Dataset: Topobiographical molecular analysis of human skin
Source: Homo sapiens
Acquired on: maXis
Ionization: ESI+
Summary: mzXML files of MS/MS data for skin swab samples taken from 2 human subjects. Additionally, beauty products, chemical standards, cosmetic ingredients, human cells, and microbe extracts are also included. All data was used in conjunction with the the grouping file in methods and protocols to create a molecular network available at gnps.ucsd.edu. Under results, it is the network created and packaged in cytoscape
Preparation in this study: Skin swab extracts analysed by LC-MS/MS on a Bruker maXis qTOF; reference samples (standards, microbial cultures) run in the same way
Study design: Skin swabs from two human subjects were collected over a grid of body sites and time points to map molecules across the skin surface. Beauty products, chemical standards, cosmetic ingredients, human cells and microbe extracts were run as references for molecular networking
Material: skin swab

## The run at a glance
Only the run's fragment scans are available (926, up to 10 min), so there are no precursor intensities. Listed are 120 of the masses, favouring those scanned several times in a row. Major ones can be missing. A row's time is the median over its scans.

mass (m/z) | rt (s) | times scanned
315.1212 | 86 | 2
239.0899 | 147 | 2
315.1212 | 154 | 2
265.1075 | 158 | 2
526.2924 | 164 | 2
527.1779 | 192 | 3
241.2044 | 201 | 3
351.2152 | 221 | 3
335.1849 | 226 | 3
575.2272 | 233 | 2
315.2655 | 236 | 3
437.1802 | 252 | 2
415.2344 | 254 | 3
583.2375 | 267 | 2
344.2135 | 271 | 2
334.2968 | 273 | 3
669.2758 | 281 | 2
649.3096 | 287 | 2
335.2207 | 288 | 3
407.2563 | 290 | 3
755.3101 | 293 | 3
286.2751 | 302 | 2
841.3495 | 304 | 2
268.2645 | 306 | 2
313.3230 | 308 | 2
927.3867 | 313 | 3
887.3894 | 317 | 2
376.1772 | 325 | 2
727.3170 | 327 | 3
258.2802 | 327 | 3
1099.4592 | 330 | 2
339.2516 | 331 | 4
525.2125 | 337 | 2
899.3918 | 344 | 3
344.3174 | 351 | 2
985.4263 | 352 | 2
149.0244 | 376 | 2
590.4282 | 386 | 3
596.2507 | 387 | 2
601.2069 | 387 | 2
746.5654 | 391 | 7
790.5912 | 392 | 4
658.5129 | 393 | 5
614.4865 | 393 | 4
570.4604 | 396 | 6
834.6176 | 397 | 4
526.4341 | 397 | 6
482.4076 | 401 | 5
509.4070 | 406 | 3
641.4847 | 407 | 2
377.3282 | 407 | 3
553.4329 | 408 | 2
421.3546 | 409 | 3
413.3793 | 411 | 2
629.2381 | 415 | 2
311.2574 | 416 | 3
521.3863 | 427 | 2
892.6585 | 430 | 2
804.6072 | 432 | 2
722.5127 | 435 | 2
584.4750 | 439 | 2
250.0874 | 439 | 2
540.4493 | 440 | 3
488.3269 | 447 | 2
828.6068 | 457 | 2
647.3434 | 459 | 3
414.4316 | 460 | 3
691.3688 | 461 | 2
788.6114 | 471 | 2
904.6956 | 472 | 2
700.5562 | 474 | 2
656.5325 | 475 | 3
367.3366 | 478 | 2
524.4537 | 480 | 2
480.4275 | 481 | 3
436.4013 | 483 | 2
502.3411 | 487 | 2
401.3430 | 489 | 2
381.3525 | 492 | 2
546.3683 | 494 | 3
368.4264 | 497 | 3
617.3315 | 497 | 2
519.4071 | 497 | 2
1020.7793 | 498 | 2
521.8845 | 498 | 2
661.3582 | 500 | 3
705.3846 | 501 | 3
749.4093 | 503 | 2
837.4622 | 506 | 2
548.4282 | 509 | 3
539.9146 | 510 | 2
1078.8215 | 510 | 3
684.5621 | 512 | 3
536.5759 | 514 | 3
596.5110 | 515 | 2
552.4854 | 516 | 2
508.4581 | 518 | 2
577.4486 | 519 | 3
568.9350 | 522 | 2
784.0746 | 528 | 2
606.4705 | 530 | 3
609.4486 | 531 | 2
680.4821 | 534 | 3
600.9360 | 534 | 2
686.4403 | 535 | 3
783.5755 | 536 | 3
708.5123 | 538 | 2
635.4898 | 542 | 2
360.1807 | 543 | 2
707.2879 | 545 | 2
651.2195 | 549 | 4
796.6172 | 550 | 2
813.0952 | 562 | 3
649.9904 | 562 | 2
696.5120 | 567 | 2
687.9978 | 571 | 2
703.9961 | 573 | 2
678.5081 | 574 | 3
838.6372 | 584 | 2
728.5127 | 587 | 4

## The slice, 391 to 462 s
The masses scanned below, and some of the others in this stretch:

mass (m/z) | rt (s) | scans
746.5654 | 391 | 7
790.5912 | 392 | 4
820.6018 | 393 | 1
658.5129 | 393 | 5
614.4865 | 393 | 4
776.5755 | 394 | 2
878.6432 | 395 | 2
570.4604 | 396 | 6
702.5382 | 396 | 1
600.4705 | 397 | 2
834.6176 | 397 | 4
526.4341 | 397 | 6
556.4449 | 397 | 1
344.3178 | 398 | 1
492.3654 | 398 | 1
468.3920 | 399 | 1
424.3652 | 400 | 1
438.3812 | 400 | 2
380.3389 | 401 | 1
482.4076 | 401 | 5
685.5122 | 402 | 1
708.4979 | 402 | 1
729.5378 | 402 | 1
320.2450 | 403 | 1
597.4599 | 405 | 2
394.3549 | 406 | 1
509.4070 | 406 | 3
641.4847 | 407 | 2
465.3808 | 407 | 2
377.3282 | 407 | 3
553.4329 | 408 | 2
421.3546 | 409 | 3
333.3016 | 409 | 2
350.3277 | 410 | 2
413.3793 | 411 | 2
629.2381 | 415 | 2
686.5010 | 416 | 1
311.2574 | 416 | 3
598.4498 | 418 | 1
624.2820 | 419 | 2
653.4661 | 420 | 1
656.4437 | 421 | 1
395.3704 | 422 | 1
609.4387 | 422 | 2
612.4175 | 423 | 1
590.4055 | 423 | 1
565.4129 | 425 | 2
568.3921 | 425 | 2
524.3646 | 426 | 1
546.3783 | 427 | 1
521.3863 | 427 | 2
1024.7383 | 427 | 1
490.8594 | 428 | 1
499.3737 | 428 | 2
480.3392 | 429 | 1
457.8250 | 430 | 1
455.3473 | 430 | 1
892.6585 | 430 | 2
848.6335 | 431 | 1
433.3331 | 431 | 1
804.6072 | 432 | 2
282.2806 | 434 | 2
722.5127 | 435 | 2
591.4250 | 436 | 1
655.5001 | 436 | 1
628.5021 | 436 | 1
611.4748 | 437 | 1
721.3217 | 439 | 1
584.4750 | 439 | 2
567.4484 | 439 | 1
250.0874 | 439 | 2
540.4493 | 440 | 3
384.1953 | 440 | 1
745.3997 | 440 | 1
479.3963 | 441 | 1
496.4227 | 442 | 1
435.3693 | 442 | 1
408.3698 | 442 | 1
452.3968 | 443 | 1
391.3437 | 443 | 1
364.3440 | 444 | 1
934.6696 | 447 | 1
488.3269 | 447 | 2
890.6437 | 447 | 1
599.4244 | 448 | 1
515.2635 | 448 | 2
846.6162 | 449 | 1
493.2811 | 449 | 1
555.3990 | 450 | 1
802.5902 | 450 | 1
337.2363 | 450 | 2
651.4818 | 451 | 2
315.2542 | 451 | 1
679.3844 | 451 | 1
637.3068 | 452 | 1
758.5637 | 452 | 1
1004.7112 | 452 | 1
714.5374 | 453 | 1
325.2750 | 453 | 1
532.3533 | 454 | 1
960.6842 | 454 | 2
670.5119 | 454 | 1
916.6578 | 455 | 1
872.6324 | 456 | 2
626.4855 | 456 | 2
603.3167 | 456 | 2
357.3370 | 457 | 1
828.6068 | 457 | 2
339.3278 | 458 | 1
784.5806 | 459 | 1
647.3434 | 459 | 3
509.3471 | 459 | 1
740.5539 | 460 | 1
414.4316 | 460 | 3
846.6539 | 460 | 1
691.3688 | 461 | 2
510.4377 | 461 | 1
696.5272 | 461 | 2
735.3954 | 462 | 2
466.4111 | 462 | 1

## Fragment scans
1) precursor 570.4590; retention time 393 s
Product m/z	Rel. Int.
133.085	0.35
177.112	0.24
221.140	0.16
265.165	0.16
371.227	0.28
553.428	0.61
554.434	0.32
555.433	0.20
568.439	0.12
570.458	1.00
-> Tentative composition C29H64NO9+. Class: Organooxygen compounds. This scan alone may not settle the call.
Fragment ions: 570.458 C29H64NO9+ (precursor) | 553.428 C29H61O9+ (NH3 lost) | 371.227 C16H35O9+ | 177.112 C8H17O4+ | 133.085 C6H13O3+

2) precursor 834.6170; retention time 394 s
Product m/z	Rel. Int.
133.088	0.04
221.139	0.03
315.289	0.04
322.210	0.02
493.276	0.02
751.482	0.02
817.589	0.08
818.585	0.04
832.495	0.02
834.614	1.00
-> Tentative composition C41H88NO15+. This scan alone may not settle the call.
Fragment ions: 834.614 C41H88NO15+ (precursor) | 818.585 C40H84NO15+ (CH4 lost) | 817.589 C41H85O15+ (NH3 lost) | 315.289 C19H39O3+ | 221.139 C10H21O5+

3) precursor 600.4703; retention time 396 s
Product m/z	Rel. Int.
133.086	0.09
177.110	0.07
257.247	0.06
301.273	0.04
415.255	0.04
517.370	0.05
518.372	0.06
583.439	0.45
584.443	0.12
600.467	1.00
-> [M+NH4]+ of C30H62O10; a weak lead is Polidocanol, CCCCCCCCCCCCOCCOCCOCCOCCOCCOCCOCCOCCOCCO or something close to it.
Fragment ions: 583.439 C30H63O10+ (NH3 lost) | 415.255 C18H39O10+ | 301.273 C18H37O3+ | 257.247 C16H33O2+ | 177.110 C8H17O4+ | 133.086 C6H13O3+

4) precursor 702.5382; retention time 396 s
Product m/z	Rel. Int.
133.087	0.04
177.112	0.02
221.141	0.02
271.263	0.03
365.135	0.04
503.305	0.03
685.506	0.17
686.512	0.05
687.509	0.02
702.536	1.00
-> C35H76NO12+; most likely C35H72O12 as [M+NH4]+. No structure assigned. Class: Organooxygen compounds. This scan alone may not settle the call.
Candidates for C35H72O12 [M+NH4]+, with the chance of each: CCCCCCCCCCCCCOCCOCCOCCOCCOCCOCCOCCOCCOCCOCCOCCO (0.24) | CC(C)CCCCCCCCCCOCCOCCOCCOCCOCCOCCOCCOCCOCCOCCOCCO (0.05) | not listed (0.71)
Fragment ions: 702.536 C35H76NO12+ (precursor) | 685.506 C35H73O12+ (NH3 lost) | 503.305 C22H47O12+ | 271.263 C17H35O2+ | 177.112 C8H17O4+ | 133.087 C6H13O3+

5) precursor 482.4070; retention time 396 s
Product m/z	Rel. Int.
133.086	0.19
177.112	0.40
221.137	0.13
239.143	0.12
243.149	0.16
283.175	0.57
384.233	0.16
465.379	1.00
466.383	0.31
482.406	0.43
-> C25H56NO7+; most likely C25H52O7 as [M+NH4]+. No structure assigned. This scan alone may not settle the call.
Candidates for C25H52O7 [M+NH4]+, with the chance of each: CCCCCCCCCCCCCOCCOCCOCCOCCOCCOCCO (0.27) | CC(C)CCCCCCCCCCOCCOCCOCCOCCOCCOCCO (0.12) | not listed (0.61)
Fragment ions: 482.406 C25H56NO7+ (precursor) | 465.379 C25H53O7+ (NH3 lost) | 283.175 C12H27O7+

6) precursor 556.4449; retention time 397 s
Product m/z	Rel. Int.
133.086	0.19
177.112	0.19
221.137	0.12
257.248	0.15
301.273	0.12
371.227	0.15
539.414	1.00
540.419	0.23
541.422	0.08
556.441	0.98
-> [M+NH4]+ of C28H58O9; a weak lead is Octaethylene glycol monododecyl ether, CCCCCCCCCCCCOCCOCCOCCOCCOCCOCCOCCOCCO or something close to it. Class: Organooxygen compounds.
Fragment ions: 539.414 C28H59O9+ (NH3 lost) | 371.227 C16H35O9+ | 301.273 C18H37O3+ | 257.248 C16H33O2+ | 221.137 C10H21O5+ | 177.112 C8H17O4+ | 133.086 C6H13O3+

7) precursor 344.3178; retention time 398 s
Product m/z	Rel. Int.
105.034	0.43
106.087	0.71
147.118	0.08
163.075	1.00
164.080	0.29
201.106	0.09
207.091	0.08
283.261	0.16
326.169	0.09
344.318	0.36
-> Tentative composition C20H42NO3+. This scan alone may not settle the call.

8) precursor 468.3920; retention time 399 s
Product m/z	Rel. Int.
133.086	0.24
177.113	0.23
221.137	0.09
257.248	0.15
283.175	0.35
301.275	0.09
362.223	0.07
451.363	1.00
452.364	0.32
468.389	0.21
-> [M+NH4]+ of C24H50O7; a weak lead is Hexaethylene glycol monododecyl ether, CCCCCCCCCCCCOCCOCCOCCOCCOCCOCCO or something close to it.
Fragment ions: 468.389 C24H54NO7+ (precursor) | 451.363 C24H51O7+ (NH3 lost) | 283.175 C12H27O7+ | 257.248 C16H33O2+

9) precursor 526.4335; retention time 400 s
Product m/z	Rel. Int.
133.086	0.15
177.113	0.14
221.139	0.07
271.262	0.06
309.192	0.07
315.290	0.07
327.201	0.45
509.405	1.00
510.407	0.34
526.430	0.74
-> C27H60NO8+; most likely C27H56O8 as [M+NH4]+. No structure assigned.
Candidates for C27H56O8 [M+NH4]+, with the chance of each: CCCCCCCCCCCCCOCCOCCOCCOCCOCCOCCOCCO (0.22) | CC(C)CCCCCCCCCCOCCOCCOCCOCCOCCOCCOCCO (0.16) | not listed (0.62)
Fragment ions: 526.430 C27H60NO8+ (precursor) | 509.405 C27H57O8+ (NH3 lost) | 327.201 C14H31O8+ | 271.262 C17H35O2+

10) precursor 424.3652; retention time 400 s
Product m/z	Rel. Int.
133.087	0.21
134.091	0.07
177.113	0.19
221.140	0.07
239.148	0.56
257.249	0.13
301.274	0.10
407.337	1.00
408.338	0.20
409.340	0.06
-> [M+NH4]+ of C22H46O6; a weak lead is Laureth-5, CCCCCCCCCCCCOCCOCCOCCOCCOCCO or something close to it.
Fragment ions: 407.337 C22H47O6+ (NH3 lost) | 239.148 C10H23O6+

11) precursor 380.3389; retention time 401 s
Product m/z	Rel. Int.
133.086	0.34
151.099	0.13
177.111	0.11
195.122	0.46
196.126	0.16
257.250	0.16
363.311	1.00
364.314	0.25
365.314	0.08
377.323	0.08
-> [M+NH4]+ of C20H42O5; probably 3,6,9,12-Tetraoxatetracosan-1-ol, CCCCCCCCCCCCOCCOCCOCCOCCO or a near isomer.
Fragment ions: 363.311 C20H43O5+ (NH3 lost) | 195.122 C8H19O5+

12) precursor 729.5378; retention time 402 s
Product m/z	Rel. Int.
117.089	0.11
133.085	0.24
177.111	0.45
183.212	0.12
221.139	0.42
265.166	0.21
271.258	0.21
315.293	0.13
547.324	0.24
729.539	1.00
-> Tentative composition C37H77O13+.

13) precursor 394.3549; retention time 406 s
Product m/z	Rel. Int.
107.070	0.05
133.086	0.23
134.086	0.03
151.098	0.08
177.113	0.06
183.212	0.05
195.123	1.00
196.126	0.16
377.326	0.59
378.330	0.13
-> C21H48NO5+; most likely C21H44O5 as [M+NH4]+. No structure assigned.
Candidates for C21H44O5 [M+NH4]+, with the chance of each: 2-[2-[2-(2-tridecoxyethoxy)ethoxy]ethoxy]ethanol, CCCCCCCCCCCCCOCCOCCOCCOCCO (0.10) | not listed (0.90)
Fragment ions: 377.326 C21H45O5+ (NH3 lost) | 195.123 C8H19O5+ | 107.070 C4H11O3+

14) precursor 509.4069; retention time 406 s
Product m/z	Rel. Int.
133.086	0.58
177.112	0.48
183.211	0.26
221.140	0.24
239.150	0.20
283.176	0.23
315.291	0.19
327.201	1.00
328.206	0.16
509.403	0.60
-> C27H57O8+; most likely C27H56O8 as [M+H]+. No structure assigned. This scan alone may not settle the call.
Candidates for C27H56O8 [M+H]+, with the chance of each: CCCCCCCCCCCCCOCCOCCOCCOCCOCCOCCOCCO (0.22) | CC(C)CCCCCCCCCCOCCOCCOCCOCCOCCOCCOCCO (0.09) | not listed (0.69)
Fragment ions: 509.403 C27H57O8+ (precursor) | 327.201 C14H31O8+ | 315.291 C19H39O3+ | 283.176 C12H27O7+ | 239.150 C10H23O6+ | 183.211 C13H27+

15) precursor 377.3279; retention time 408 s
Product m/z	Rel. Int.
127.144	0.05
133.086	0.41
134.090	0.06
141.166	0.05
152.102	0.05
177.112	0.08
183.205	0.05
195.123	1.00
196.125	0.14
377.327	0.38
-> Comes out with scan 13, and the two masses fit one molecule, C21H44O5, as [M+NH4]+ there and [M+H]+ here. [M+H]+ of C21H44O5; a weak lead is 2-[2-[2-(2-tridecoxyethoxy)ethoxy]ethoxy]ethanol, CCCCCCCCCCCCCOCCOCCOCCOCCO or something close to it.
Fragment ions: 377.327 C21H45O5+ (precursor) | 195.123 C8H19O5+

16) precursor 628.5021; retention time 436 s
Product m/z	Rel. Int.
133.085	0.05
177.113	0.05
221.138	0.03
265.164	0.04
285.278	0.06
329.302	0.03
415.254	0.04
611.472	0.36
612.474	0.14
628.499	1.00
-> [M+NH4]+ of C32H66O10; a weak lead is CCCCCCCCCCCCCCOCCOCCOCCOCCOCCOCCOCCOCCOCCO or something close to it.
Fragment ions: 628.499 C32H70NO10+ (precursor) | 611.472 C32H67O10+ (NH3 lost) | 415.254 C18H39O10+ | 329.302 C20H41O3+ | 285.278 C18H37O2+ | 265.164 C12H25O6+ | 221.138 C10H21O5+ | 177.113 C8H17O4+ | 133.085 C6H13O3+

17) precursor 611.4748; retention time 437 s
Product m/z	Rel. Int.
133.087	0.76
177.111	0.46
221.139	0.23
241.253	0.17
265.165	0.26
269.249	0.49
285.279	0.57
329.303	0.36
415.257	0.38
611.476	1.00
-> Elutes with scan 16, and together they fit one molecule, C32H66O10, as [M+NH4]+ there and [M+H]+ here. The ion is then C32H67O10+.
Candidates for C32H66O10 [M+H]+, with the chance of each: CCCCCCCCCCCCCCOCCOCCOCCOCCOCCOCCOCCOCCOCCO (0.38) | CC(C)(C)OCCCCCCCCCCCCOCCOCCOCCOCCOCCOCCOCCOCCO (0.07) | CCCCCCCCCCCCOCCCCOCCOCCOCCOCCOCCOCCOCCOCCO (0.03) | CCCCCCCCCCCCOCCC(C)OCCOCCOCCOCCOCCOCCOCCOCCO (0.03) | not listed (0.49)
Fragment ions: 611.476 C32H67O10+ (precursor) | 329.303 C20H41O3+ | 285.279 C18H37O2+ | 269.249 C17H33O2+ | 265.165 C12H25O6+ | 241.253 C16H33O+ | 221.139 C10H21O5+ | 177.111 C8H17O4+ | 133.087 C6H13O3+

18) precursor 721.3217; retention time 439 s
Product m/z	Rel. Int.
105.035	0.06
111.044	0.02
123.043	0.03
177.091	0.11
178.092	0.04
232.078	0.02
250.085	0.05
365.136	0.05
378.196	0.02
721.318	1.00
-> C38H50NaO12+; most likely C38H50O12 as [M+Na]+. No structure assigned. This scan alone may not settle the call.
Fragment ions: 721.318 C38H50NaO12+ (precursor) | 177.091 C11H13O2+ | 123.043 C7H7O2+ | 111.044 C6H7O2+ | 105.035 C7H5O+

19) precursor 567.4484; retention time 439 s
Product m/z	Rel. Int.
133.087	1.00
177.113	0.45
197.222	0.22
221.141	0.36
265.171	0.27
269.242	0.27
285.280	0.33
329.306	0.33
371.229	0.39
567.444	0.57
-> C30H63O9+; most likely C30H62O9 as [M+H]+. No structure assigned.
Candidates for C30H62O9 [M+H]+, with the chance of each: CCCCCCCCCCCCCCOCCOCCOCCOCCOCCOCCOCCOCCO (0.45) | CC(C)(C)OCCCCCCCCCCCCOCCOCCOCCOCCOCCOCCOCCO (0.03) | not listed (0.52)
Fragment ions: 567.444 C30H63O9+ (precursor) | 371.229 C16H35O9+ | 329.306 C20H41O3+ | 285.280 C18H37O2+ | 177.113 C8H17O4+ | 133.087 C6H13O3+

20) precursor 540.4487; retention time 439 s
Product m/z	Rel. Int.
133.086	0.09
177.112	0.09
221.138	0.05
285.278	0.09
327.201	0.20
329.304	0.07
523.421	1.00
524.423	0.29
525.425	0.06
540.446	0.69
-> [M+NH4]+ of C28H58O8; a weak lead is CCCCCCCCCCCCCCOCCOCCOCCOCCOCCOCCOCCO or something close to it. Class: Organooxygen compounds.
Fragment ions: 540.446 C28H62NO8+ (precursor) | 523.421 C28H59O8+ (NH3 lost) | 327.201 C14H31O8+ | 285.278 C18H37O2+

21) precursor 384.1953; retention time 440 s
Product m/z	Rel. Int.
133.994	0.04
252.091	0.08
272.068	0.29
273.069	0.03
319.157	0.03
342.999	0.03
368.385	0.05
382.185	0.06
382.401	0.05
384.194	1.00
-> Tentative composition C24H27NNaO2+. Another ion of the same compound would help confirm this.

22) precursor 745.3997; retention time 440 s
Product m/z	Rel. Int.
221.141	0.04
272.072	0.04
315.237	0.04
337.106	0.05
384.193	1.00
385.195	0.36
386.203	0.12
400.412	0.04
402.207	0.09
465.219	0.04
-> Tentative composition C48H54N2NaO4+. This scan alone may not settle the call.
Fragment ions: 386.203 C24H29NNaO2+ | 272.072 C18H10NO2+

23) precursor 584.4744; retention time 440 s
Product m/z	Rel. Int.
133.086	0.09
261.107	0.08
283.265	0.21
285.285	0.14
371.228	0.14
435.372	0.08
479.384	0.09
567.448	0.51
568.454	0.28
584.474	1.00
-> Appears at about the same time as scan 19, and together they fit one molecule, C30H62O9, as [M+H]+ there and [M+NH4]+ here. So this ion is probably C30H66NO9+.

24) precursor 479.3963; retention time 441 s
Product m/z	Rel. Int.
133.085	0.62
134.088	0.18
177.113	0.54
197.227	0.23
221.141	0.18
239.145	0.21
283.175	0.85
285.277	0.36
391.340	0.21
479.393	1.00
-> Tentative composition C26H55O7+.
Candidates for C26H54O7 [M+H]+, with the chance of each: 3,6,9,12,15,18-Hexaoxadotriacontan-1-ol, CCCCCCCCCCCCCCOCCOCCOCCOCCOCCOCCO (0.38) | CC(C)(C)OCCCCCCCCCCCCOCCOCCOCCOCCOCCO (0.05) | CCCCCCCCCCCCCCC(O)COCCOCCOCCOCCOCCO (0.04) | not listed (0.53)
Fragment ions: 479.393 C26H55O7+ (precursor) | 391.340 C22H47O5+ (C4H8O2 lost) | 285.277 C18H37O2+ | 283.175 C12H27O7+ | 239.145 C10H23O6+ | 197.227 C14H29+

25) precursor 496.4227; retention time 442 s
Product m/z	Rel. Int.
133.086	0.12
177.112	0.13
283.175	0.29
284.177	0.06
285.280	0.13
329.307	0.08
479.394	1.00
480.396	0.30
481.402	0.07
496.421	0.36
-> [M+NH4]+ of C26H54O7; a weak lead is 3,6,9,12,15,18-Hexaoxadotriacontan-1-ol, CCCCCCCCCCCCCCOCCOCCOCCOCCOCCOCCO or something close to it. Class: Organooxygen compounds.
Fragment ions: 496.421 C26H58NO7+ (precursor) | 479.394 C26H55O7+ (NH3 lost) | 283.175 C12H27O7+

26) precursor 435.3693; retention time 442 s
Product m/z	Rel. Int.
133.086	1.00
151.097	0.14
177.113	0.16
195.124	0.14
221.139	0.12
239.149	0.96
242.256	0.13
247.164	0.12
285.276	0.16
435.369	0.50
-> C24H51O6+; most likely C24H50O6 as [M+H]+. No structure assigned.
Candidates for C24H50O6 [M+H]+, with the chance of each: CCCCCCCCCCCCCCOCCOCCOCCOCCOCCO (0.45) | CCCCCCCCOCCOCCOCCOCCOCCOCCCCCC (0.08) | not listed (0.47)
Fragment ions: 435.369 C24H51O6+ (precursor) | 285.276 C18H37O2+ | 239.149 C10H23O6+ | 151.097 C6H15O4+

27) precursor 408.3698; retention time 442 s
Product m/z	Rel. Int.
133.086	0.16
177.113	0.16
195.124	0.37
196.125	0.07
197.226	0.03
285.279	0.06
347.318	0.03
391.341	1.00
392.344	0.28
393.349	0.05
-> [M+NH4]+ of C22H46O5; a weak lead is 2-[2-[2-(2-tetradecoxyethoxy)ethoxy]ethoxy]ethanol, CCCCCCCCCCCCCCOCCOCCOCCOCCO or something close to it. Class: Organooxygen compounds.
Fragment ions: 391.341 C22H47O5+ (NH3 lost) | 195.124 C8H19O5+

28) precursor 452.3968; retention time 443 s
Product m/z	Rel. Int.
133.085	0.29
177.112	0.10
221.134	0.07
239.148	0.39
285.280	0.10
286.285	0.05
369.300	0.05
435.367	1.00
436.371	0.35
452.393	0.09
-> Elutes with scan 26, and the two masses fit one molecule, C24H50O6, as [M+H]+ there and [M+NH4]+ here. [M+NH4]+ of C24H50O6; a weak lead is CCCCCCCCCCCCCCOCCOCCOCCOCCOCCO or something close to it.
Fragment ions: 452.393 C24H54NO6+ (precursor) | 435.367 C24H51O6+ (NH3 lost) | 239.148 C10H23O6+

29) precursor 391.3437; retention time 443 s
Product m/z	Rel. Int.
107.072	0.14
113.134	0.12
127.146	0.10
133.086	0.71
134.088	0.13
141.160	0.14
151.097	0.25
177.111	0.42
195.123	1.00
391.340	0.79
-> Appears at about the same time as scan 27, and the two masses fit one molecule, C22H46O5, as [M+NH4]+ there and [M+H]+ here. [M+H]+ of C22H46O5; a weak lead is 2-[2-[2-(2-tetradecoxyethoxy)ethoxy]ethoxy]ethanol, CCCCCCCCCCCCCCOCCOCCOCCOCCO or something close to it.
Fragment ions: 391.340 C22H47O5+ (precursor) | 195.123 C8H19O5+ | 151.097 C6H15O4+ | 127.146 C9H19+

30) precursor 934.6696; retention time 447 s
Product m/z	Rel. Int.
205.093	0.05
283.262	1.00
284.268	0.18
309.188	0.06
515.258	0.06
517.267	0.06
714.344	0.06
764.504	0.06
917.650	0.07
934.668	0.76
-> Tentative composition C50H97NO12P+. This scan alone may not settle the call.
Candidates for C50H93O12P [M+NH4]+, with the chance of each: CCCCCCCC=CCCCCCCCCCCC=CCCCCC(=O)OC(COC(=O)CCCCC=CCCCCCCCCC)COP(=O)(O)OC(CO)C(O)C(O)CO (0.09) | CCCCCCCC=CCCCCCCCCCCC=CCCCCC(=O)OCC(COP(=O)(O)OC(CO)C(O)C(O)CO)OC(=O)CCCCC=CCCCCCCCCC (0.04) | not listed (0.87)
Fragment ions: 934.668 C50H97NO12P+ (precursor) | 917.650 C50H94O12P+ (NH3 lost) | 764.504 C39H75NO11P+ | 515.258 C22H44O11P+ | 309.188 C14H29O7+ | 283.262 C18H35O2+

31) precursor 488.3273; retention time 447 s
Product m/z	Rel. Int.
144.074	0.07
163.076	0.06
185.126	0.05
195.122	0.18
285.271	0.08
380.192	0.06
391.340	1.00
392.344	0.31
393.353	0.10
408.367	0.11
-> [M+NH4]+ of C22H46O8S; a weak lead is CCCCCCCCCCCCCCOCCOCCOCCOCCOS(=O)(=O)O or something close to it. Class: Organic sulfuric acids and derivatives.
Fragment ions: 391.340 C22H47O5+ (H3NO3S lost) | 195.122 C8H19O5+

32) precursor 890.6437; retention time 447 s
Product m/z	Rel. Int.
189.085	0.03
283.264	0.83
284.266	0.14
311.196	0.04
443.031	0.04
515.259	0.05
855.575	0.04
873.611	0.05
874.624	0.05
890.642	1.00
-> Tentative composition C48H93NO11P+.
Candidates for C48H89O11P [M+NH4]+, with the chance of each: CCCCC=CCCCCCCCC(=O)OCC(COP(=O)(O)OCC(CO)OC(=O)CCCCCCCCCCC)OC(=O)CCCCCCCC=CCCCCCC (0.07) | CCCCCC=CCC=CCCCCCCCC(=O)OCC(COP(=O)(O)OCC(CO)OC(=O)CCCCCCCCCCC)OC(=O)CCCCCCCCCCC (0.07) | CCCCC=CCCCCCCCC(=O)OC(CO)COP(=O)(O)OCC(COC(=O)CCCCCCCCCCC)OC(=O)CCCCCCCC=CCCCCCC (0.06) | CCCCC=CCCCCCCCC(=O)OC(COC(=O)CCCCCCCC=CCCCCCC)COP(=O)(O)OCC(CO)OC(=O)CCCCCCCCCCC (0.04) | not listed (0.76)
Fragment ions: 890.642 C48H93NO11P+ (precursor) | 873.611 C48H90O11P+ (NH3 lost) | 515.259 C22H44O11P+ | 283.264 C18H35O2+

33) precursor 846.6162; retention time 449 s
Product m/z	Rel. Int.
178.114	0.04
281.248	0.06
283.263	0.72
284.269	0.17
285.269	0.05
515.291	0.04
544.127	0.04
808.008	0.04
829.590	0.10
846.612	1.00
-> Tentative composition C46H89NO10P+. This scan alone may not settle the call.
Fragment ions: 846.612 C46H89NO10P+ (precursor) | 829.590 C46H86O10P+ (NH3 lost) | 515.291 C23H48O10P+ | 283.263 C18H35O2+ | 281.248 C18H33O2+

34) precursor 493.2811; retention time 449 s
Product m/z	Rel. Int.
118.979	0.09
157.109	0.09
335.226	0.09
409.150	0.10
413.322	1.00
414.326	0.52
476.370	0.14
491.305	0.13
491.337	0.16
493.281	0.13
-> Elutes with scan 31, and the two masses fit one molecule, C22H46O8S, as [M+NH4]+ there and [M+Na]+ here. That would make the ion C22H46NaO8S+.

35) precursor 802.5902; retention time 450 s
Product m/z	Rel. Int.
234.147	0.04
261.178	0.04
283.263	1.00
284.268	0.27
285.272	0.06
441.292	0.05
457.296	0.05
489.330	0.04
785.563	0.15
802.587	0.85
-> Tentative composition C40H84NO14+. Another ion of the same compound would help confirm this.
Fragment ions: 802.587 C40H84NO14+ (precursor) | 785.563 C40H81O14+ (NH3 lost) | 457.296 C21H45O10+ | 283.263 C18H35O2+ | 234.147 C14H20NO2+

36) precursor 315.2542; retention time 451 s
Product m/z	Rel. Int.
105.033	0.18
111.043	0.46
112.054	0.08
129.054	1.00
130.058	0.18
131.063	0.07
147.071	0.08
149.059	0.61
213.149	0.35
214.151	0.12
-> [M+H]+ of C18H34O4; a weak lead is dihexyl hexanedioate, CCCCCCOC(=O)CCCCC(=O)OCCCCCC or something close to it.
Candidates for C18H34O4 [M+H]+, with the chance of each: dihexyl hexanedioate, CCCCCCOC(=O)CCCCC(=O)OCCCCCC (0.41) | not listed (0.59)
Fragment ions: 213.149 C12H21O3+ | 129.054 C6H9O3+ | 111.043 C6H7O2+ | 105.033 C7H5O+

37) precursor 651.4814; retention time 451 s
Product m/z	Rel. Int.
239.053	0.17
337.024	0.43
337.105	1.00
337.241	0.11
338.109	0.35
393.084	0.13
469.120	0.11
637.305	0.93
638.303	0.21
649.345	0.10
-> Appears at about the same time as scan 36, and the two masses fit one molecule, C18H34O4, as [M+H]+ there and [2M+Na]+ here. The ion is then C36H68NaO8+.

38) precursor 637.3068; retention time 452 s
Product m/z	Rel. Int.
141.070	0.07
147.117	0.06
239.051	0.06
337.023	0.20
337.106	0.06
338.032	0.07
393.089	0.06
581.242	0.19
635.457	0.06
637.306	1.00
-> Tentative composition C23H46N6NaO13+. This scan alone may not settle the call.
Fragment ions: 581.242 C19H38N6NaO13+ (C4H8 lost) | 147.117 C11H15+ | 141.070 C11H9+

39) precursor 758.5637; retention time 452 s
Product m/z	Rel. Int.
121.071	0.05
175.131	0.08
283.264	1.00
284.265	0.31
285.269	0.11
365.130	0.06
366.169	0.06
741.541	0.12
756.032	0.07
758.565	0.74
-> [M+NH4]+ of C38H76O13; a weak lead is CCCCCCCCCCCCCCCC(=O)OCCOCCOCCOCCOCCOCCOCCOCCOCCOCCOCCO or something close to it. This scan alone may not settle the call.
Fragment ions: 758.565 C38H80NO13+ (precursor) | 283.264 C18H35O2+ | 175.131 C9H19O3+

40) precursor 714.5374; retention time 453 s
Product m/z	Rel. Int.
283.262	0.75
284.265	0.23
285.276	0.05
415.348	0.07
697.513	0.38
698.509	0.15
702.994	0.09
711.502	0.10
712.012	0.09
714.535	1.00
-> Ion formula C36H76NO12+; adduct and structure open. This scan alone may not settle the call.
Fragment ions: 714.535 C36H76NO12+ (precursor) | 698.509 C35H72NO12+ (CH4 lost) | 697.513 C36H73O12+ (NH3 lost) | 285.276 C18H37O2+ | 283.262 C18H35O2+

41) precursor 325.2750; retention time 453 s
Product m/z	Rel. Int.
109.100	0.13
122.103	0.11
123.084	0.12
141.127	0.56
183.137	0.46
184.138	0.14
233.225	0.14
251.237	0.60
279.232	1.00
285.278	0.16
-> C20H37O3+; most likely C20H36O3 as [M+H]+. No structure assigned.
Fragment ions: 279.232 C18H31O2+ (C2H6O lost) | 251.237 C17H31O+ (C3H6O2 lost) | 233.225 C17H29+ (C3H8O3 lost) | 183.137 C11H19O2+ | 141.127 C9H17O+ | 109.100 C8H13+

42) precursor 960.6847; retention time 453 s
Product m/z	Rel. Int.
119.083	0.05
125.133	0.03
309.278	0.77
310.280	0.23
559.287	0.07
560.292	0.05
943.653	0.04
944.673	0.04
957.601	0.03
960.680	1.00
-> Tentative composition C52H99NO12P+. Another ion of the same compound would help confirm this.
Fragment ions: 960.680 C52H99NO12P+ (precursor) | 943.653 C52H96O12P+ (NH3 lost) | 560.292 C27H47NO9P+ | 559.287 C24H48O12P+ | 309.278 C20H37O2+ | 125.133 C9H17+ | 119.083 C9H11+

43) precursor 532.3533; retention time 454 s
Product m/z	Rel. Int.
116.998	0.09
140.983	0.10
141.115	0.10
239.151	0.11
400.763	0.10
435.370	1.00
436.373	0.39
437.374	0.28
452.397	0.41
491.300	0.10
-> Tentative composition C24H54NO9S+. This scan alone may not settle the call.
Candidates for C24H50O9S [M+NH4]+, with the chance of each: CCCCCCCCCCCCCCOCCOCCOCCOCCOCCOS(=O)(=O)O (0.33) | not listed (0.67)
Fragment ions: 435.370 C24H51O6+ (H3NO3S lost) | 140.983 C2H5O5S+ | 116.998 C4H5O2S+

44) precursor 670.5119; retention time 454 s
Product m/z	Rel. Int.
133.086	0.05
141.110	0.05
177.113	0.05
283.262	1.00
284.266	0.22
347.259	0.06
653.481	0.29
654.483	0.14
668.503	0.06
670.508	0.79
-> [M+NH4]+ of C34H68O11; a weak lead is CCCCCCCCCCCCCCCC(=O)OCCOCCOCCOCCOCCOCCOCCOCCOCCO or something close to it. Class: Fatty Acyls.
Fragment ions: 653.481 C34H69O11+ (NH3 lost) | 283.262 C18H35O2+ | 177.113 C8H17O4+ | 133.086 C6H13O3+

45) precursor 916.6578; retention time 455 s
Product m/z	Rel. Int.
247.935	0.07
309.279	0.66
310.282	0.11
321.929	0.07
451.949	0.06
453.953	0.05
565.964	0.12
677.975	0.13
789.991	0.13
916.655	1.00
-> Tentative composition C50H95NO11P+. Another ion of the same compound would help confirm this.
Fragment ions: 916.655 C50H95NO11P+ (precursor) | 309.279 C20H37O2+

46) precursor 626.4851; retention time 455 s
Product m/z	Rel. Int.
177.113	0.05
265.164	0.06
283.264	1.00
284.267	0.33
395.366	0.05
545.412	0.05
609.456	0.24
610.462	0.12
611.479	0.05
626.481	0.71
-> [M+NH4]+ of C32H64O10; a weak lead is CCCCCCCCCCCCCCCC(=O)OCCOCCOCCOCCOCCOCCOCCOCCO or something close to it.
Fragment ions: 626.481 C32H68NO10+ (precursor) | 609.456 C32H65O10+ (NH3 lost) | 283.264 C18H35O2+ | 265.164 C12H25O6+ | 177.113 C8H17O4+

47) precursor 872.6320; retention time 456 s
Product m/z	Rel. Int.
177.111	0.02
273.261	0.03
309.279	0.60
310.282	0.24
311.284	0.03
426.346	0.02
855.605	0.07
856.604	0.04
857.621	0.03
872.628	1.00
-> Tentative composition C44H90NO15+.
Candidates for C44H86O15 [M+NH4]+, with the chance of each: CCCCCCCCC=CCCCCCCCC(=O)OCCOCCOCCOCCOCCOCCOCCOCCOCCOCCOCCOCCOCCO (in silico) (0.22) | not listed (0.78)
Fragment ions: 872.628 C44H90NO15+ (precursor) | 855.605 C44H87O15+ (NH3 lost) | 309.279 C20H37O2+

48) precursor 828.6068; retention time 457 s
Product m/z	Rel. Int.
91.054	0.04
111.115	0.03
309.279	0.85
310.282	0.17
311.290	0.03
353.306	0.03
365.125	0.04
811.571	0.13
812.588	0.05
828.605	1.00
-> [M+NH4]+ of C42H82O14; a weak lead is CCCCCCCCC=CCCCCCCCC(=O)OCCOCCOCCOCCOCCOCCOCCOCCOCCOCCOCCOCCO or something close to it. This scan alone may not settle the call.
Fragment ions: 828.605 C42H86NO14+ (precursor) | 811.571 C42H83O14+ (NH3 lost) | 311.290 C20H39O2+ | 309.279 C20H37O2+ | 91.054 C7H7+

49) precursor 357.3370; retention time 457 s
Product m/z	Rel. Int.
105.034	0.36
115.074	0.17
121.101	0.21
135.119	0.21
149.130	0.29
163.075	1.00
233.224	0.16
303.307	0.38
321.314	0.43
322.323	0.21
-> Tentative composition C22H45O3+.

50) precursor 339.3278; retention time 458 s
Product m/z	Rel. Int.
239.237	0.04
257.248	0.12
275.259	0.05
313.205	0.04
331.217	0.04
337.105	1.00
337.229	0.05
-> Tentative composition C22H43O2+. This scan alone may not settle the call. Some main peaks are unassigned, so the spectrum may be mixed.

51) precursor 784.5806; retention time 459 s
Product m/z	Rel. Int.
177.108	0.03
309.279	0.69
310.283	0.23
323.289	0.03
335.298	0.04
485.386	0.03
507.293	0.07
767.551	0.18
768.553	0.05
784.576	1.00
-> C40H82NO13+; most likely C40H78O13 as [M+NH4]+. No structure assigned.
Candidates for C40H78O13 [M+NH4]+, with the chance of each: CCCCCCCCC=CCCCCCCCC(=O)OCCOCCOCCOCCOCCOCCOCCOCCOCCOCCOCCO (in silico) (0.20) | not listed (0.80)
Fragment ions: 784.576 C40H82NO13+ (precursor) | 767.551 C40H79O13+ (NH3 lost) | 309.279 C20H37O2+

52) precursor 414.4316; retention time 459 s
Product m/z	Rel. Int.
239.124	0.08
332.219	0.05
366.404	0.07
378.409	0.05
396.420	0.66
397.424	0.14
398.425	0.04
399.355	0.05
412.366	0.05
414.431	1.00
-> Tentative composition C26H56NO2+.
Fragment ions: 414.431 C26H56NO2+ (precursor) | 396.420 C26H54NO+ (H2O lost) | 378.409 C26H52N+ (2 H2O lost) | 366.404 C25H52N+ (CH4O2 lost)

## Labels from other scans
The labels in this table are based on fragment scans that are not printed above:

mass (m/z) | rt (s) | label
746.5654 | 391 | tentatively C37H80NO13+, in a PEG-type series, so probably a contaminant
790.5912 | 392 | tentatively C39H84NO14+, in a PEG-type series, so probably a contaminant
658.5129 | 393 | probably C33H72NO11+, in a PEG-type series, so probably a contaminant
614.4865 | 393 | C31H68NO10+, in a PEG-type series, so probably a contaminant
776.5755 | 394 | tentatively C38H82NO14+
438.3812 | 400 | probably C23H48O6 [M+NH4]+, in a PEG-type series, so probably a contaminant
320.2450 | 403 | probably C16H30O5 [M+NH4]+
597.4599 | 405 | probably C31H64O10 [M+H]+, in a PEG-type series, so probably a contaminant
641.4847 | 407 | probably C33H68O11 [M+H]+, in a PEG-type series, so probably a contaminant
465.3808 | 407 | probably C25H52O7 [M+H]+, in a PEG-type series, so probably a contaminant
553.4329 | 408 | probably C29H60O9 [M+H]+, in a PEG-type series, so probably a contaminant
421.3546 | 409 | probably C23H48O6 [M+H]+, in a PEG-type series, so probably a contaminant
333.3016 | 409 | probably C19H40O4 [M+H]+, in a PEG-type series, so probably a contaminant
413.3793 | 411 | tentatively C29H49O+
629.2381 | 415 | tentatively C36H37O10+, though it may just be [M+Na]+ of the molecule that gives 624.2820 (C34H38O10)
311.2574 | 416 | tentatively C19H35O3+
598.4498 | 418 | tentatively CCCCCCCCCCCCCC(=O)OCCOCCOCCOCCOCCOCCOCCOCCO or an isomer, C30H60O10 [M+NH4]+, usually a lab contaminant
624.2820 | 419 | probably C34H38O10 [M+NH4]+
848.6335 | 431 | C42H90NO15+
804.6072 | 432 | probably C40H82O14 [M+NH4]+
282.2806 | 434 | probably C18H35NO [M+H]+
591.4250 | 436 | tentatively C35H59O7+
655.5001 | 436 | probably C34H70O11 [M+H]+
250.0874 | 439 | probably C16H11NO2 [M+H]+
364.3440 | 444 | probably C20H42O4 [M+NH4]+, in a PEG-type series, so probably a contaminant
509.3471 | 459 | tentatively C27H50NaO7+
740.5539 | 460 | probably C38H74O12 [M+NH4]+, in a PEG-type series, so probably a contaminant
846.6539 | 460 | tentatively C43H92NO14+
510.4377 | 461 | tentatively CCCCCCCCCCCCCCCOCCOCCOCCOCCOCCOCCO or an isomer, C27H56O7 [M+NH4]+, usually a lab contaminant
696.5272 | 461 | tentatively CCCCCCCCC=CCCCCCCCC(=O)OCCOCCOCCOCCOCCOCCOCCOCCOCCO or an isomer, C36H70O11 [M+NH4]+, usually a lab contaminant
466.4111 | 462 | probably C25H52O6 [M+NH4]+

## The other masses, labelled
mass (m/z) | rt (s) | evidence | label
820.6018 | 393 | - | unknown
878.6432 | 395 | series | likely an ethoxylated polymer, in a series 44.026 Da apart in neutral mass
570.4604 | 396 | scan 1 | tentatively C29H64NO9+, in a PEG-type series, so probably a contaminant
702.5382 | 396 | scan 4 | probably C35H72O12 [M+NH4]+, in a PEG-type series, so probably a contaminant
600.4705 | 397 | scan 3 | tentatively Polidocanol or an isomer, C30H62O10 [M+NH4]+, usually a lab contaminant
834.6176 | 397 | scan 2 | tentatively C41H88NO15+, in a PEG-type series, so probably a contaminant
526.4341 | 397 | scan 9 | probably C27H56O8 [M+NH4]+, in a PEG-type series, so probably a contaminant
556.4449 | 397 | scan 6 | tentatively Octaethylene glycol monododecyl ether or an isomer, C28H58O9 [M+NH4]+, usually a lab contaminant
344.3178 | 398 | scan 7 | tentatively C20H42NO3+
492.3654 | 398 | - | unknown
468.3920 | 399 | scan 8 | tentatively Hexaethylene glycol monododecyl ether or an isomer, C24H50O7 [M+NH4]+, usually a lab contaminant
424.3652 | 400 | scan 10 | tentatively Laureth-5 or an isomer, C22H46O6 [M+NH4]+, usually a lab contaminant
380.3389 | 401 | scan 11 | likely 3,6,9,12-Tetraoxatetracosan-1-ol or an isomer, C20H42O5 [M+NH4]+, usually a lab contaminant
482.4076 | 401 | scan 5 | probably C25H52O7 [M+NH4]+, in a PEG-type series, so probably a contaminant
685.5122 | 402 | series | likely an ethoxylated polymer, in a series 44.026 Da apart in neutral mass
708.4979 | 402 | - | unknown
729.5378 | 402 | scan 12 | tentatively C37H77O13+, in a PEG-type series, so probably a contaminant
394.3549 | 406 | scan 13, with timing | probably [M+NH4]+ of the molecule that gives 377.3282 (C21H44O5), usually a lab contaminant
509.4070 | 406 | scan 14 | probably C27H56O8 [M+H]+, in a PEG-type series, so probably a contaminant
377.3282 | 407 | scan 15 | tentatively 2-[2-[2-(2-tridecoxyethoxy)ethoxy]ethoxy]ethanol or an isomer, C21H44O5 [M+H]+, usually a lab contaminant
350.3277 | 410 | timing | probably [M+NH4]+ of the molecule that gives 333.3016 (C19H40O4), in a PEG-type series, so probably a contaminant
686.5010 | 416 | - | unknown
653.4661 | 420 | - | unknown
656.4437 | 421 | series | likely an ethoxylated polymer, in a series 44.026 Da apart in neutral mass
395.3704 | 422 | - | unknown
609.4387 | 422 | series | likely an ethoxylated polymer, in a series 44.026 Da apart in neutral mass
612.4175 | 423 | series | likely an ethoxylated polymer, in a series 44.026 Da apart in neutral mass
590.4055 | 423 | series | likely an ethoxylated polymer, in a series 44.026 Da apart in neutral mass
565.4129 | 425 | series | likely an ethoxylated polymer, in a series 44.026 Da apart in neutral mass
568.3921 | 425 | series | likely an ethoxylated polymer, in a series 44.026 Da apart in neutral mass
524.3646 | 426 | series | likely an ethoxylated polymer, in a series 44.026 Da apart in neutral mass
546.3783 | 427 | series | likely an ethoxylated polymer, in a series 44.026 Da apart in neutral mass
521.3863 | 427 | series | likely an ethoxylated polymer, in a series 44.026 Da apart in neutral mass
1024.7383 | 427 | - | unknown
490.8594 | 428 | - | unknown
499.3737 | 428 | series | likely an ethoxylated polymer, in a series 44.026 Da apart in neutral mass
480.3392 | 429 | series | likely an ethoxylated polymer, in a series 44.026 Da apart in neutral mass
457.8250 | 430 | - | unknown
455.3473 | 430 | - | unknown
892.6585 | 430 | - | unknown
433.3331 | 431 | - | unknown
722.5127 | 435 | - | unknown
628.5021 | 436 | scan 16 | tentatively CCCCCCCCCCCCCCOCCOCCOCCOCCOCCOCCOCCOCCOCCO or an isomer, C32H66O10 [M+NH4]+, usually a lab contaminant
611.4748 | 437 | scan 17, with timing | probably [M+H]+ of the molecule that gives 628.5021 (tentatively CCCCCCCCCCCCCCOCCOCCOCCOCCOCCOCCOCCOCCOCCO or an isomer), usually a lab contaminant
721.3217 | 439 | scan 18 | probably C38H50O12 [M+Na]+
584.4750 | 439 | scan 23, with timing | probably [M+NH4]+ of the molecule that gives 567.4484 (C30H62O9)
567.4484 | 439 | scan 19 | probably C30H62O9 [M+H]+
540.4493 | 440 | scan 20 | tentatively CCCCCCCCCCCCCCOCCOCCOCCOCCOCCOCCOCCO or an isomer, C28H58O8 [M+NH4]+, usually a lab contaminant
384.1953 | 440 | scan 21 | tentatively C24H27NNaO2+
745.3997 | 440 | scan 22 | tentatively C48H54N2NaO4+
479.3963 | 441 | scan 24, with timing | probably [M+H]+ of the molecule that gives 496.4227 (tentatively 3,6,9,12,15,18-Hexaoxadotriacontan-1-ol or an isomer), usually a lab contaminant
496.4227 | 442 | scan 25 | tentatively 3,6,9,12,15,18-Hexaoxadotriacontan-1-ol or an isomer, C26H54O7 [M+NH4]+, usually a lab contaminant
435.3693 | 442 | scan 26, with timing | probably [M+H]+ of the molecule that gives 452.3968 (tentatively CCCCCCCCCCCCCCOCCOCCOCCOCCOCCO or an isomer), usually a lab contaminant
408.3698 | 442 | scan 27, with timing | probably [M+NH4]+ of the molecule that gives 391.3437 (C22H46O5), usually a lab contaminant
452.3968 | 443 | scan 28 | tentatively CCCCCCCCCCCCCCOCCOCCOCCOCCOCCO or an isomer, C24H50O6 [M+NH4]+, usually a lab contaminant
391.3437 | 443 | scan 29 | tentatively 2-[2-[2-(2-tetradecoxyethoxy)ethoxy]ethoxy]ethanol or an isomer, C22H46O5 [M+H]+, usually a lab contaminant
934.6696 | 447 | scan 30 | tentatively C50H97NO12P+, in a PEG-type series, so probably a contaminant
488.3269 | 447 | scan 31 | tentatively CCCCCCCCCCCCCCOCCOCCOCCOCCOS(=O)(=O)O or an isomer, C22H46O8S [M+NH4]+, usually a lab contaminant
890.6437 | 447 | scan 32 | tentatively C48H93NO11P+, in a PEG-type series, so probably a contaminant
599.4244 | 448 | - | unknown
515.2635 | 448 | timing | probably [M+2Na-H]+ of the molecule that gives 488.3269 (tentatively CCCCCCCCCCCCCCOCCOCCOCCOCCOS(=O)(=O)O or an isomer), usually a lab contaminant
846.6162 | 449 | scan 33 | tentatively C46H89NO10P+, in a PEG-type series, so probably a contaminant
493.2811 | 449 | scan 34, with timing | probably [M+Na]+ of the molecule that gives 488.3269 (tentatively CCCCCCCCCCCCCCOCCOCCOCCOCCOS(=O)(=O)O or an isomer), usually a lab contaminant
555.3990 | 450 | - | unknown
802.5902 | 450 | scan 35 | tentatively C40H84NO14+, in a PEG-type series, so probably a contaminant
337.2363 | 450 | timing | probably [M+Na]+ of the molecule that gives 315.2542 (tentatively dihexyl hexanedioate or an isomer)
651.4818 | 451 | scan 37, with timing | probably [2M+Na]+ of the molecule that gives 315.2542 (tentatively dihexyl hexanedioate or an isomer)
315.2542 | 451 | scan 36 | tentatively dihexyl hexanedioate or an isomer, C18H34O4 [M+H]+
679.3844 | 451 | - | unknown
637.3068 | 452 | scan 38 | tentatively C23H46N6NaO13+
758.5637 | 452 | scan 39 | tentatively CCCCCCCCCCCCCCCC(=O)OCCOCCOCCOCCOCCOCCOCCOCCOCCOCCOCCO or an isomer, C38H76O13 [M+NH4]+, usually a lab contaminant
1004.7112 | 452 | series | likely an ethoxylated polymer, in a series 44.026 Da apart in neutral mass
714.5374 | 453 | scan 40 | probably C36H76NO12+, in a PEG-type series, so probably a contaminant
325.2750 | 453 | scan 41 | probably C20H36O3 [M+H]+
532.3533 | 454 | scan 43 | tentatively C24H54NO9S+
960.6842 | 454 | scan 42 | tentatively C52H99NO12P+, in a PEG-type series, so probably a contaminant
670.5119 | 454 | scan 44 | tentatively CCCCCCCCCCCCCCCC(=O)OCCOCCOCCOCCOCCOCCOCCOCCOCCO or an isomer, C34H68O11 [M+NH4]+, usually a lab contaminant
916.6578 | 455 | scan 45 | tentatively C50H95NO11P+, in a PEG-type series, so probably a contaminant
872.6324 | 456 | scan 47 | tentatively C44H90NO15+, in a PEG-type series, so probably a contaminant
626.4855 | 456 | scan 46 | tentatively CCCCCCCCCCCCCCCC(=O)OCCOCCOCCOCCOCCOCCOCCOCCO or an isomer, C32H64O10 [M+NH4]+, usually a lab contaminant
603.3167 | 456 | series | likely an ethoxylated polymer, in a series 44.026 Da apart in neutral mass
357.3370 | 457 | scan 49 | tentatively C22H45O3+
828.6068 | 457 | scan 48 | tentatively CCCCCCCCC=CCCCCCCCC(=O)OCCOCCOCCOCCOCCOCCOCCOCCOCCOCCOCCOCCO or an isomer, C42H82O14 [M+NH4]+, usually a lab contaminant
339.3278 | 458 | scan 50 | tentatively C22H43O2+ (the spectrum may be mixed)
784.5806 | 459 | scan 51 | probably C40H78O13 [M+NH4]+, in a PEG-type series, so probably a contaminant
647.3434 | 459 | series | likely an ethoxylated polymer, in a series 44.026 Da apart in neutral mass
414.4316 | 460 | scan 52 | tentatively C26H56NO2+
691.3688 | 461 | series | likely an ethoxylated polymer, in a series 44.026 Da apart in neutral mass
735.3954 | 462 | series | likely an ethoxylated polymer, in a series 44.026 Da apart in neutral mass

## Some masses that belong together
- At 407 s, 2 masses probably come from one molecule, tentatively 2-[2-[2-(2-tridecoxyethoxy)ethoxy]ethoxy]ethanol or an isomer (C21H44O5), usually a lab contaminant: 377.3282 [M+H]+ and 394.3549 [M+NH4]+.
- At 409 s, 2 masses probably come from one molecule, C19H40O4, in a PEG-type series, so probably a contaminant: 333.3016 [M+H]+ and 350.3277 [M+NH4]+.
- At 436 s, 2 masses probably come from one molecule, tentatively CCCCCCCCCCCCCCOCCOCCOCCOCCOCCOCCOCCOCCOCCO or an isomer (C32H66O10), usually a lab contaminant: 628.5021 [M+NH4]+ and 611.4748 [M+H]+.
- At 439 s, 2 masses probably come from one molecule, C30H62O9: 567.4484 [M+H]+ and 584.4750 [M+NH4]+.
- At 442 s, 2 masses probably come from one molecule, tentatively 3,6,9,12,15,18-Hexaoxadotriacontan-1-ol or an isomer (C26H54O7), usually a lab contaminant: 496.4227 [M+NH4]+ and 479.3963 [M+H]+.
- At 443 s, 2 masses probably come from one molecule, tentatively CCCCCCCCCCCCCCOCCOCCOCCOCCOCCO or an isomer (C24H50O6), usually a lab contaminant: 452.3968 [M+NH4]+ and 435.3693 [M+H]+.
- At 443 s, 2 masses probably come from one molecule, tentatively 2-[2-[2-(2-tetradecoxyethoxy)ethoxy]ethoxy]ethanol or an isomer (C22H46O5), usually a lab contaminant: 391.3437 [M+H]+ and 408.3698 [M+NH4]+.
- At 447 s, 3 masses probably come from one molecule, tentatively CCCCCCCCCCCCCCOCCOCCOCCOCCOS(=O)(=O)O or an isomer (C22H46O8S), usually a lab contaminant: 488.3269 [M+NH4]+, 493.2811 [M+Na]+ and 515.2635 [M+2Na-H]+.
- At 451 s, 3 masses probably come from one molecule, tentatively dihexyl hexanedioate or an isomer (C18H34O4): 315.2542 [M+H]+, 337.2363 [M+Na]+ and 651.4818 [2M+Na]+.